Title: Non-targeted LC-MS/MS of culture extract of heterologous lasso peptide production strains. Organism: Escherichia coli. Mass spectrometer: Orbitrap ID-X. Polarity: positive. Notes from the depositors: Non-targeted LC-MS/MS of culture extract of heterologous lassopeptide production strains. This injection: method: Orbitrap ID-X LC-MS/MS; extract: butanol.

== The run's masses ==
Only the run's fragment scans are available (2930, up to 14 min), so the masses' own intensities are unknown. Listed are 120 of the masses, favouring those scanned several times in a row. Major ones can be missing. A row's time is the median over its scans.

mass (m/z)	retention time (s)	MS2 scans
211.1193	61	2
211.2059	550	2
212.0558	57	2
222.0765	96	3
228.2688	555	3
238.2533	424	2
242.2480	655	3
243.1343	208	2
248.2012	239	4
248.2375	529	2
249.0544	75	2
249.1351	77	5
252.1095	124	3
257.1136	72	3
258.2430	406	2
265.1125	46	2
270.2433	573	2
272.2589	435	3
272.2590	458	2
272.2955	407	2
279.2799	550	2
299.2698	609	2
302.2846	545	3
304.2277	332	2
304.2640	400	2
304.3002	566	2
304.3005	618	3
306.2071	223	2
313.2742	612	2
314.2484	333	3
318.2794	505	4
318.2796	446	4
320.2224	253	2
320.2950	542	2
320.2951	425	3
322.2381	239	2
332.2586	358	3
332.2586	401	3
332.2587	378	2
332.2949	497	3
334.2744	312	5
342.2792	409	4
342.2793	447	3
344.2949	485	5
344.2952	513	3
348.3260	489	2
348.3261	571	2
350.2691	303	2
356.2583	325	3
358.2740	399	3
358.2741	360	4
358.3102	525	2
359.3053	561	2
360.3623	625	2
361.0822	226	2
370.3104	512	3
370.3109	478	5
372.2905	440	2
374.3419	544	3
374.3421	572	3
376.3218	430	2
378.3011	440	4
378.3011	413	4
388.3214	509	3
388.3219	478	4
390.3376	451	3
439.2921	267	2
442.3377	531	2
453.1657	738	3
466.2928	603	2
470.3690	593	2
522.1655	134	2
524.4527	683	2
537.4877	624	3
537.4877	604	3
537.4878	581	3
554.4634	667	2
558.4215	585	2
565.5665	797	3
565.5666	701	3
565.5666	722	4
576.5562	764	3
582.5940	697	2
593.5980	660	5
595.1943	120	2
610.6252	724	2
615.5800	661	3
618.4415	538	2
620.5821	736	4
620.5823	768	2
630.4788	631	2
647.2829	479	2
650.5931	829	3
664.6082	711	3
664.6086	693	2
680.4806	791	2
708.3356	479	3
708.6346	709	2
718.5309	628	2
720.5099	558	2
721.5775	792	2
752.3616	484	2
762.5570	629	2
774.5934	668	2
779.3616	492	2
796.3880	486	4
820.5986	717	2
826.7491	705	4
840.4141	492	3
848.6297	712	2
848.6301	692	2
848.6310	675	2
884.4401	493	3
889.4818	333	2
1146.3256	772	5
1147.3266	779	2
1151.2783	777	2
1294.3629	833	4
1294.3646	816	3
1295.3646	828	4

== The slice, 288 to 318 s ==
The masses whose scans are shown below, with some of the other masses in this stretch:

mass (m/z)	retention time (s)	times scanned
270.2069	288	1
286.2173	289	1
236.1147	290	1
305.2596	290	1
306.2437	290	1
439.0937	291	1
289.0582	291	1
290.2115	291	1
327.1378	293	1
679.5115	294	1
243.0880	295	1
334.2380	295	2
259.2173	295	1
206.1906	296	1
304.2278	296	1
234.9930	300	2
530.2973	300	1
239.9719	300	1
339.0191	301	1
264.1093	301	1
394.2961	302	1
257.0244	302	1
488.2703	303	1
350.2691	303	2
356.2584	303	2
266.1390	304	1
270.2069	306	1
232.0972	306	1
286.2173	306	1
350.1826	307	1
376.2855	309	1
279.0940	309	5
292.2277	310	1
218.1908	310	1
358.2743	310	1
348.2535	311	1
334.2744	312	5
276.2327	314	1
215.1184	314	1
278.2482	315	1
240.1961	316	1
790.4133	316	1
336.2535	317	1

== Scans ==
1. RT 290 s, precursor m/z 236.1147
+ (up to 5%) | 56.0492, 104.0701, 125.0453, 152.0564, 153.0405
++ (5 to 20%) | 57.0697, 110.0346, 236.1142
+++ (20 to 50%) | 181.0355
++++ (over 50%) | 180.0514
C10H14N5O2+; most likely C10H13N5O2 as [M+H]+. No structure assigned. Estimated probability 0.98.
Fragment ions: 236.1142: C10H14N5O2+ precursor; 180.0514: C6H6N5O2+ (loss of C4H8); 153.0405: C5H5N4O2+ (loss of C5H9N); 110.0346: C4H4N3O+; 57.0697: C4H9+

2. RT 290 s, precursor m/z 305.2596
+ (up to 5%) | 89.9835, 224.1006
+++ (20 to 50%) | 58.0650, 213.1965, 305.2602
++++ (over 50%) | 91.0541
Best ion formula, uncertain: C19H33N2O+. Estimated probability 0.71.
Fragment ions: 305.2602: C19H33N2O+ precursor; 213.1965: C12H25N2O+ (loss of C7H8); 91.0541: C7H7+; 58.0650: C3H8N+

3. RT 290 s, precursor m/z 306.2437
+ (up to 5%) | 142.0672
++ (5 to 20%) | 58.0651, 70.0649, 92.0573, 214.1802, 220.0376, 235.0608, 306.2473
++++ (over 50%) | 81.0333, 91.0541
Best ion formula, uncertain: C19H32NO2+. Estimated probability 0.85.
Fragment ions: 214.1802: C12H24NO2+ (loss of C7H8); 91.0541: C7H7+; 81.0333: C5H5O+; 70.0649: C4H8N+; 58.0651: C3H8N+

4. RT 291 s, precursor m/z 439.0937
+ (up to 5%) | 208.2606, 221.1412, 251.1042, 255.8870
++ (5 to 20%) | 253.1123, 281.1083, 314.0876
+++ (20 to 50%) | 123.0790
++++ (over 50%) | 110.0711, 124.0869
Fragments with one fitting formula: 124.0869 C6H10N3+, 110.0711 C5H8N3+.

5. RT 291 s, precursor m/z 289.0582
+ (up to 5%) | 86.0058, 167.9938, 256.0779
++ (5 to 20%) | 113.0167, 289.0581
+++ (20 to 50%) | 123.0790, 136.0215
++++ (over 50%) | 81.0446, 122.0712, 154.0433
[M+H]+ of C13H12N4S2, probably Cc1ncc(CSc2nc3ccccc3s2)c(N)n1. Estimated probability 0.74. Class: Benzothiazoles.
Candidates for C13H12N4S2 [M+H]+, with the chance of each: Cc1ncc(CSc2nc3ccccc3s2)c(N)n1, p=74%; something else, p=26%
Fragment ions: 289.0581: C13H13N4S2+ precursor; 167.9938: C7H6NS2+ from *Sc1nc2ccccc2s1; 154.0433: C6H8N3S+ from *SCc1cnc(C)nc1N; 136.0215: C7H6NS+ from *c1nc2ccccc2s1; 123.0790: C6H9N3+•; 122.0712: C6H8N3+ from *Cc1cnc(C)nc1N; 113.0167: C4H5N2S+; 81.0446: C4H5N2+

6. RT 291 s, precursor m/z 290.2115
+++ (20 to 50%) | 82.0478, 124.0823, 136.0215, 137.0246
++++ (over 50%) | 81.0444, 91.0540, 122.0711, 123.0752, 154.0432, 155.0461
Best ion formula, uncertain: C18H28NO2+. Much of the strong signal is not assigned to this ion.

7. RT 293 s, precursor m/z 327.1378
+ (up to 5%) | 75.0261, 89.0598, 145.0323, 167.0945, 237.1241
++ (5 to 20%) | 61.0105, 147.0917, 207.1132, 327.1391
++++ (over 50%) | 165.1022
Formula candidates: C15H23N2O4S+, score 0.86. Top candidate: [M+H]+ of C15H22N2O4S. If C15H23N2O4S+: peaks explained: 237.1241 C12H17N2O3+, 207.1132 C11H15N2O2+, 165.1022 C9H13N2O+, 147.0917 C9H11N2+, 61.0105 C2H5S+.

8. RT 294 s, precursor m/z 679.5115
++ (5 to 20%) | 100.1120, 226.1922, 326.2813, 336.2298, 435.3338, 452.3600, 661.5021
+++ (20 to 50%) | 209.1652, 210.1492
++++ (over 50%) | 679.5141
C36H67N6O6+; most likely C36H66N6O6 as [M+H]+. No structure assigned. Estimated probability 0.87. Class: Lactams.
Candidates for C36H66N6O6 [M+H]+, with the chance of each: O=C1CCCCC(=O)NCCCCCCNC(=O)CCCCC(=O)NCCCCCCNC(=O)CCCCC(=O)NCCCCCCN1, p=49%; CC(C)CC1CNC(=O)CCCCC(=O)NCC(CC(C)C)NC(=O)CCCCC(=O)NC(CC(C)C)CNC(=O)CCCCC(=O)N1 (in silico), p=4%; something else, p=47%
Fragment ions: 679.5141: C36H67N6O6+ precursor; 661.5021: C36H65N6O5+ (loss of H2O); 452.3600: C24H46N5O3+; 210.1492: C12H20NO2+; 209.1652: C12H21N2O+; 100.1120: C6H14N+

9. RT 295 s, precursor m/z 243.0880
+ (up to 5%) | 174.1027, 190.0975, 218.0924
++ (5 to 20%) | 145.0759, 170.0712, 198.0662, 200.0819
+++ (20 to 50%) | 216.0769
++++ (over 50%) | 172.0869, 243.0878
Neutral formula C12H10N4O2 ([M+H]+); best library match lumichrome, SMILES Cc1cc2nc3nc(O)nc(O)c3nc2cc1C. (Organoheterocyclic compounds > Pteridines and derivatives).
Fragment ions: 243.0878: C12H11N4O2+ precursor; 216.0769: C11H10N3O2+ (loss of HCN); 200.0819: C11H10N3O+ (loss of HNCO); 198.0662: C11H8N3O+ (loss of CH3NO); 172.0869: C10H10N3+ (loss of C2HNO2); 170.0712: C10H8N3+ (loss of C2H3NO2); 145.0759: C9H9N2+ (loss of C3H2N2O2)

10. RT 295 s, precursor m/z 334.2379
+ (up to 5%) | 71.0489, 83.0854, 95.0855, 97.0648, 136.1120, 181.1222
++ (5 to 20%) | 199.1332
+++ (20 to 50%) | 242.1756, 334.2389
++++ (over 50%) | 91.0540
Ion formula C20H32NO3+; adduct and structure open. Estimated probability 1.00.
Candidates for C20H32NO3 [M]+, with the chance of each: C[N+](C)(CCCCC(=O)CCCCCC(=O)O)Cc1ccccc1 (in silico), p=11%; something else, p=89%
Fragment ions: 334.2389: C20H32NO3+ precursor; 242.1756: C13H24NO3+ (loss of C7H8); 199.1332: C11H19O3+; 91.0540: C7H7+

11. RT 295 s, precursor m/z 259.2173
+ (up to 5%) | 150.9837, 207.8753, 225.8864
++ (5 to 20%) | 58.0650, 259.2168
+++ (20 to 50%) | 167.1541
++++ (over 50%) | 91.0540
C17H27N2+; most likely C17H26N2 as [M+H]+. No structure assigned. Estimated probability 0.83.
Fragment ions: 259.2168: C17H27N2+ precursor; 167.1541: C10H19N2+ (loss of C7H8); 91.0540: C7H7+; 58.0650: C3H8N+

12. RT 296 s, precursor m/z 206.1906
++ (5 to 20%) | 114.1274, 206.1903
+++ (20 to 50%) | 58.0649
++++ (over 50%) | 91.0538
C14H24N+; most likely C14H23N as [M+H]+. No structure assigned. Estimated probability 0.91. Class: Benzene and substituted derivatives.
Candidates, with the chance of each: N-benzylheptan-1-amine, CCCCCCCNCc1ccccc1 as [M+H]+, p=6%; benzyl-dimethyl-(3-methylbutyl)azanium, CC(C)CC[N+](C)(C)Cc1ccccc1 as [M]+, p=3%; Phenylpropylaminopentane, CCCNC(CCC)Cc1ccccc1 as [M+H]+, p=3%; something else, p=88%
Fragment ions: 206.1903: C14H24N+ precursor; 114.1274: C7H16N+ (loss of C7H8); 91.0538: C7H7+; 58.0649: C3H8N+

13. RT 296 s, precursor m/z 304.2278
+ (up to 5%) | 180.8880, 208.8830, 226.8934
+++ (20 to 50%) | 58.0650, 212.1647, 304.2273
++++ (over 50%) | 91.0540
C19H30NO2+; most likely C19H30NO2 as [M]+. No structure assigned. Estimated probability 0.82.
Fragment ions: 304.2273: C19H30NO2+ precursor; 212.1647: C12H22NO2+ (loss of C7H8); 91.0540: C7H7+; 58.0650: C3H8N+

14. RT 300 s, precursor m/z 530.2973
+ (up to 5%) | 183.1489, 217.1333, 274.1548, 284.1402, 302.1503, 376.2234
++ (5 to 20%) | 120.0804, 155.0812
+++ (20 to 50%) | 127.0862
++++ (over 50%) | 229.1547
C27H40N5O6+; most likely C27H39N5O6 as [M+H]+. No structure assigned. Estimated probability 0.98. Class: Polypeptides.
Candidates for C27H39N5O6 [M+H]+, with the chance of each: CCC(C)C(NC(=O)C1CCCN1C(=O)C(Cc1ccccc1)NC(=O)C1CCCN1C(=O)CN)C(=O)O, p=49%; CC(C)CC(NC(=O)C1CCCN1C(=O)C(Cc1ccccc1)NC(=O)C1CCCN1C(=O)CN)C(=O)O, p=21%; something else, p=30%
Fragment ions: 229.1547: C11H21N2O3+; 155.0812: C7H11N2O2+; 127.0862: C6H11N2O+; 120.0804: C8H10N+

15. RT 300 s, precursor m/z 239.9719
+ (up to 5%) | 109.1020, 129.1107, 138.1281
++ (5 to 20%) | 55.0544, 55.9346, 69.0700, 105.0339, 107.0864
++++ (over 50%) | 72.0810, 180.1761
No annotation.

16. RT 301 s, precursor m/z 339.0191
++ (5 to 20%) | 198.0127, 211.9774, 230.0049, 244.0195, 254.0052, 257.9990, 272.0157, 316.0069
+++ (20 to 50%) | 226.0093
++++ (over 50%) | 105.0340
Probably not a sample metabolite as such: iron adduct ion, FeC16H13NO4+. Estimated probability 0.54.

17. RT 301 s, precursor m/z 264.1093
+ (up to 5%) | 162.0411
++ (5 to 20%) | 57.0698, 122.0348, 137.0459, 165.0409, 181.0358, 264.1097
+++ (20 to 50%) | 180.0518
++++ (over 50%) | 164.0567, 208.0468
C11H14N5O3+; most likely C11H13N5O3 as [M+H]+. No structure assigned. Estimated probability 1.00. Class: Pteridines and derivatives.
Fragment ions: 264.1097: C11H14N5O3+ precursor; 208.0468: C7H6N5O3+ (loss of C4H8); 181.0358: C6H5N4O3+ (loss of C5H9N); 180.0518: C6H6N5O2+ (loss of C5H8O); 165.0409: C6H5N4O2+ (loss of C5H9NO); 164.0567: C6H6N5O+; 162.0411: C6H4N5O+; 137.0459: C5H5N4O+; 122.0348: C5H4N3O+; 57.0698: C4H9+

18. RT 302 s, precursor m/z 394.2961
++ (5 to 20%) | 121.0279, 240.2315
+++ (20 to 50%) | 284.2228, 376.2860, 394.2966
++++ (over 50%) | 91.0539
Ion formula C23H40NO4+; adduct and structure open. Estimated probability 0.97.
Fragment ions: 394.2966: C23H40NO4+ precursor; 240.2315: C15H30NO+; 121.0279: C7H5O2+; 91.0539: C7H7+

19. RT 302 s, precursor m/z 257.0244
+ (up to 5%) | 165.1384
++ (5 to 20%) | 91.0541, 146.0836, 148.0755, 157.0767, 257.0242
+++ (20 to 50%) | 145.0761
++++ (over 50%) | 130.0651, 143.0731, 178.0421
Best ion formula, uncertain: C11H11Cl2N2O+. Estimated probability 0.84.
Fragment ions: 257.0242: C11H11Cl2N2O+ precursor; 178.0421: C10H9ClN+ (loss of CH2ClNO); 157.0767: C10H9N2+ (loss of CH2Cl2O); 148.0755: C9H10NO+; 145.0761: C9H9N2+; 143.0731: C10H9N+•; 130.0651: C9H8N+; 91.0541: C7H7+

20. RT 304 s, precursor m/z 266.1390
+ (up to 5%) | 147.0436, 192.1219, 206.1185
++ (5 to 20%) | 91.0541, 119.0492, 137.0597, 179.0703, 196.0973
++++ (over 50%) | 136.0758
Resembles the [M+H]+ spectrum of Tyr-C4:0 (CCCC(=O)NC(Cc1ccc(O)cc1)C(=O)O, m/z 252.1230); the precursor differs by +CH2. Formula C14H19NO4, [M+H]+. Likely change: one more CH2 (methylated form or homolog).
Fragment ions: 196.0973: C10H14NO3+ (loss of C4H6O); 179.0703: C10H11O3+ (loss of C4H9NO); 147.0436: C9H7O2+; 137.0597: C8H9O2+; 136.0758: C8H10NO+; 119.0492: C8H7O+; 91.0541: C7H7+

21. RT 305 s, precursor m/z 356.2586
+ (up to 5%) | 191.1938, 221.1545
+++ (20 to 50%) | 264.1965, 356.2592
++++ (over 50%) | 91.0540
C23H34NO2+; most likely C23H33NO2 as [M+H]+. No structure assigned. Estimated probability 0.73.
Fragment ions: 356.2592: C23H34NO2+ precursor; 264.1965: C16H26NO2+ (loss of C7H8); 91.0540: C7H7+

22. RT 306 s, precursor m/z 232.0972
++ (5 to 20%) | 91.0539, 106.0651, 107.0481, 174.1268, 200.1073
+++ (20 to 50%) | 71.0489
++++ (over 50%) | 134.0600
Ion formula C13H14NO3+; adduct and structure open. Estimated probability 0.99.
Fragment ions: 134.0600: C8H8NO+ (loss of C5H6O2); 107.0481: C7H7O+; 106.0651: C7H8N+; 91.0539: C7H7+; 71.0489: C4H7O+

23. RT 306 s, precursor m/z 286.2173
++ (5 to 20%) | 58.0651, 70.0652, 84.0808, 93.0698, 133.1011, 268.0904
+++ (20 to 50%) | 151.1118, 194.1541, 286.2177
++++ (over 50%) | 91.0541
C19H28NO+; most likely C19H28NO as [M]+. No structure assigned. Estimated probability 0.73.
Fragment ions: 286.2177: C19H28NO+ precursor; 194.1541: C12H20NO+ (loss of C7H8); 151.1118: C10H15O+; 133.1011: C10H13+; 93.0698: C7H9+; 91.0541: C7H7+; 84.0808: C5H10N+; 70.0652: C4H8N+; 58.0651: C3H8N+

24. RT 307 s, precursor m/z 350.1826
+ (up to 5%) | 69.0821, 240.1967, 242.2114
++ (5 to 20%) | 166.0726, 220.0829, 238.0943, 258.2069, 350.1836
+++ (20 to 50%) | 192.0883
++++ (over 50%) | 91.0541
Formula candidates: C16H24N5O4+, score 0.56. Top candidate: [M+H]+ of C16H23N5O4. If C16H24N5O4+: peaks explained: 220.0829 C9H10N5O2+, 192.0883 C8H10N5O+, 166.0726 C6H8N5O+, 91.0541 C7H7+.

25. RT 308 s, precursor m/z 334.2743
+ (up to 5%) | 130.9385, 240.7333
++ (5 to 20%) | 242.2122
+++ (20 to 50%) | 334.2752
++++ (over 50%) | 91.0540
Ion formula C21H36NO2+; adduct and structure open. Estimated probability 1.00.
Fragment ions: 334.2752: C21H36NO2+ precursor; 242.2122: C14H28NO2+ (loss of C7H8); 91.0540: C7H7+

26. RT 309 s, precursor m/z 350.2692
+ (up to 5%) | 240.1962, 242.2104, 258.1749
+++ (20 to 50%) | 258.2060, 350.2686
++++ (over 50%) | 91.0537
Ion formula C21H36NO3+; adduct and structure open. Estimated probability 1.00.
Fragment ions: 350.2686: C21H36NO3+ precursor; 258.2060: C14H28NO3+ (loss of C7H8); 91.0537: C7H7+

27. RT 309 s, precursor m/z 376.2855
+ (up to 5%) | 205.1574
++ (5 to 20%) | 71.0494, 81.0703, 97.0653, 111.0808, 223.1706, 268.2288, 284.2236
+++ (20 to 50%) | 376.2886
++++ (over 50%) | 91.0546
Ion formula C23H38NO3+; adduct and structure open. Estimated probability 1.00.
Fragment ions: 376.2886: C23H38NO3+ precursor; 111.0808: C7H11O+; 97.0653: C6H9O+; 91.0546: C7H7+; 81.0703: C6H9+; 71.0494: C4H7O+

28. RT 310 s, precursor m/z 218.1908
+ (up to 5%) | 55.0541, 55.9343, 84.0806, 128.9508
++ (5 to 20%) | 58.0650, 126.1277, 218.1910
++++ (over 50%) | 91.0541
C15H24N+; most likely C15H24N as [M]+. No structure assigned. Estimated probability 0.87.
Candidates for C15H24N [M]+, with the chance of each: C=CCCCC[N+](C)(C)Cc1ccccc1 (in silico), p=10%; C[N+]1(Cc2ccccc2)CCCCCCC1 (in silico), p=3%; something else, p=87%
Fragment ions: 218.1910: C15H24N+ precursor; 126.1277: C8H16N+ (loss of C7H8); 91.0541: C7H7+; 84.0806: C5H10N+; 58.0650: C3H8N+

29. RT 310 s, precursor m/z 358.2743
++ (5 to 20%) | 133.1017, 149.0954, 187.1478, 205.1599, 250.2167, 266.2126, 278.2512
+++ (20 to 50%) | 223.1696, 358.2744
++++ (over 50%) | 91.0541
Best ion formula, uncertain: C23H36NO2+. Estimated probability 0.77.
Fragment ions: 358.2744: C23H36NO2+ precursor; 250.2167: C16H28NO+; 223.1696: C14H23O2+; 187.1478: C14H19+; 149.0954: C10H13O+; 133.1017: C10H13+; 91.0541: C7H7+

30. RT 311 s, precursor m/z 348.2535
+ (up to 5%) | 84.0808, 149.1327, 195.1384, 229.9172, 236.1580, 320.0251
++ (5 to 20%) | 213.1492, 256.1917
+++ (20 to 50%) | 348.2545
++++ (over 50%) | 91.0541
C21H34NO3+; most likely C21H34NO3 as [M]+. No structure assigned. Estimated probability 0.92. Class: Benzene and substituted derivatives.
Fragment ions: 348.2545: C21H34NO3+ precursor; 213.1492: C12H21O3+; 91.0541: C7H7+

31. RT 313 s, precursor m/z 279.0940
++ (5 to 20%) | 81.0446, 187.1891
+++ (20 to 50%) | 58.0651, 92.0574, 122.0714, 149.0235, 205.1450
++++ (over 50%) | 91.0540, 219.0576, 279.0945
Ion formula C18H16OP+; adduct and structure open. Much of the strong signal is not assigned to this ion.

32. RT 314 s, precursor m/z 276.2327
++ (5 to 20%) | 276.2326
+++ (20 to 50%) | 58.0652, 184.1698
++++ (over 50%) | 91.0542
C18H30NO+; most likely C18H30NO as [M]+. No structure assigned. Estimated probability 0.89. Class: Benzene and substituted derivatives.
Candidates for C18H30NO [M]+, with the chance of each: CC(=O)CCCCCCC[N+](C)(C)Cc1ccccc1 (in silico), p=15%; CCCCCCCC(=O)C[N+](C)(C)Cc1ccccc1 (in silico), p=4%; something else, p=81%
Fragment ions: 276.2326: C18H30NO+ precursor; 184.1698: C11H22NO+ (loss of C7H8); 91.0542: C7H7+; 58.0652: C3H8N+

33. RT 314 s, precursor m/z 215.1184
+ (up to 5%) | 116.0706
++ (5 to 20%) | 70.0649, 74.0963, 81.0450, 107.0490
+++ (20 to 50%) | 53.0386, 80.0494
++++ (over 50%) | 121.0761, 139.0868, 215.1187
C13H15N2O+; most likely C13H14N2O as [M+H]+. No structure assigned. Estimated probability 0.96.
Candidates for C13H14N2O [M+H]+, with the chance of each: 4-[(5,6-dimethylpyrazin-2-yl)methyl]phenol, Cc1ncc(Cc2ccc(O)cc2)nc1C, p=16%; Cc1cnc(C)c(Cc2ccc(O)cc2)n1 (in silico), p=4%; something else, p=80%
Fragment ions: 215.1187: C13H15N2O+ precursor; 139.0868: C7H11N2O+ (loss of C6H4); 121.0761: C7H9N2+ (loss of C6H6O); 107.0490: C7H7O+; 81.0450: C4H5N2+; 80.0494: C5H6N+; 70.0649: C4H8N+; 53.0386: C4H5+

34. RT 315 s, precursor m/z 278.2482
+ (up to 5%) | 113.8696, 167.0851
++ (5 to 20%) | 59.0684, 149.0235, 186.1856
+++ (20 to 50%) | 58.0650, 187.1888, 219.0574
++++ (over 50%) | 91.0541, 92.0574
C18H32NO+; most likely C18H32NO as [M]+. No structure assigned. Estimated probability 0.91.
Candidates for C18H32NO [M]+, with the chance of each: C[N+](C)(CCCCCCCCCO)Cc1ccccc1 (in silico), p=17%; something else, p=83%
Fragment ions: 186.1856: C11H24NO+ (loss of C7H8); 91.0541: C7H7+; 58.0650: C3H8N+

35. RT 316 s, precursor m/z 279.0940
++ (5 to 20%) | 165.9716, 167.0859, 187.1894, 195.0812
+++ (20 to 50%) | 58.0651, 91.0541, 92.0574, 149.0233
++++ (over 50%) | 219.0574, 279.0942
Ion formula C18H16OP+; adduct and structure open. Much of the strong signal is not assigned to this ion.

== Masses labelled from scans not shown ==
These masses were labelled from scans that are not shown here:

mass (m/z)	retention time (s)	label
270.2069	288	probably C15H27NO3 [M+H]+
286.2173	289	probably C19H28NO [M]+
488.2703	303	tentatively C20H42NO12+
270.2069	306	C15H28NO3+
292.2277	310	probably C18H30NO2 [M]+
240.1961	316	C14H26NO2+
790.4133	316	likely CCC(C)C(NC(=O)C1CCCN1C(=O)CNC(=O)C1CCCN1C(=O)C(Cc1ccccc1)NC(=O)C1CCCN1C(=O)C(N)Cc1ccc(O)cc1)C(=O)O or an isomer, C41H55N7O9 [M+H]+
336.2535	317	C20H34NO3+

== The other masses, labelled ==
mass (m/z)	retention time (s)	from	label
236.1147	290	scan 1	probably C10H13N5O2 [M+H]+
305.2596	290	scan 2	tentatively C19H33N2O+
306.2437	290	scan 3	tentatively C19H32NO2+
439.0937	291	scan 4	unlabelled
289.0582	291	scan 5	likely Cc1ncc(CSc2nc3ccccc3s2)c(N)n1, C13H12N4S2 [M+H]+
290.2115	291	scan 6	tentatively C18H28NO2+ (the spectrum may be mixed)
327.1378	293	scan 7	unlabelled
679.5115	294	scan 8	probably C36H66N6O6 [M+H]+
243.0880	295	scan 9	putatively lumichrome, C12H10N4O2 [M+H]+
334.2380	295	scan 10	C20H32NO3+
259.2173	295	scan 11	probably C17H26N2 [M+H]+
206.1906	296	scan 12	probably C14H23N [M+H]+
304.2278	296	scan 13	probably C19H30NO2 [M]+
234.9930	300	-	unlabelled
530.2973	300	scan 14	probably C27H39N5O6 [M+H]+
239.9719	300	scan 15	unlabelled
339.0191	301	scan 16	probably an iron adduct ion
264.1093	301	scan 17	probably C11H13N5O3 [M+H]+
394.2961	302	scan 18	C23H40NO4+
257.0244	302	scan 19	tentatively C11H11Cl2N2O+
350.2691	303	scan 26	C21H36NO3+
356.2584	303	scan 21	probably C23H33NO2 [M+H]+
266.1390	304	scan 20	probably C14H19NO4 [M+H]+
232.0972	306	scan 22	C13H14NO3+
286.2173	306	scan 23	probably C19H28NO [M]+
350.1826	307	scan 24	unlabelled
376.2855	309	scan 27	C23H38NO3+
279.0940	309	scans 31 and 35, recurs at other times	probably C18H16OP+ (the spectrum may be mixed) (perhaps background, or a peak's tail)
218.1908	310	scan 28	probably C15H24N [M]+
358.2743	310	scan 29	tentatively C23H36NO2+
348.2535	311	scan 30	probably C21H34NO3 [M]+
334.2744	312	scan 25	C21H36NO2+
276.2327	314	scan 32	probably C18H30NO [M]+
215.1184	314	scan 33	probably C13H14N2O [M+H]+
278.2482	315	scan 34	probably C18H32NO [M]+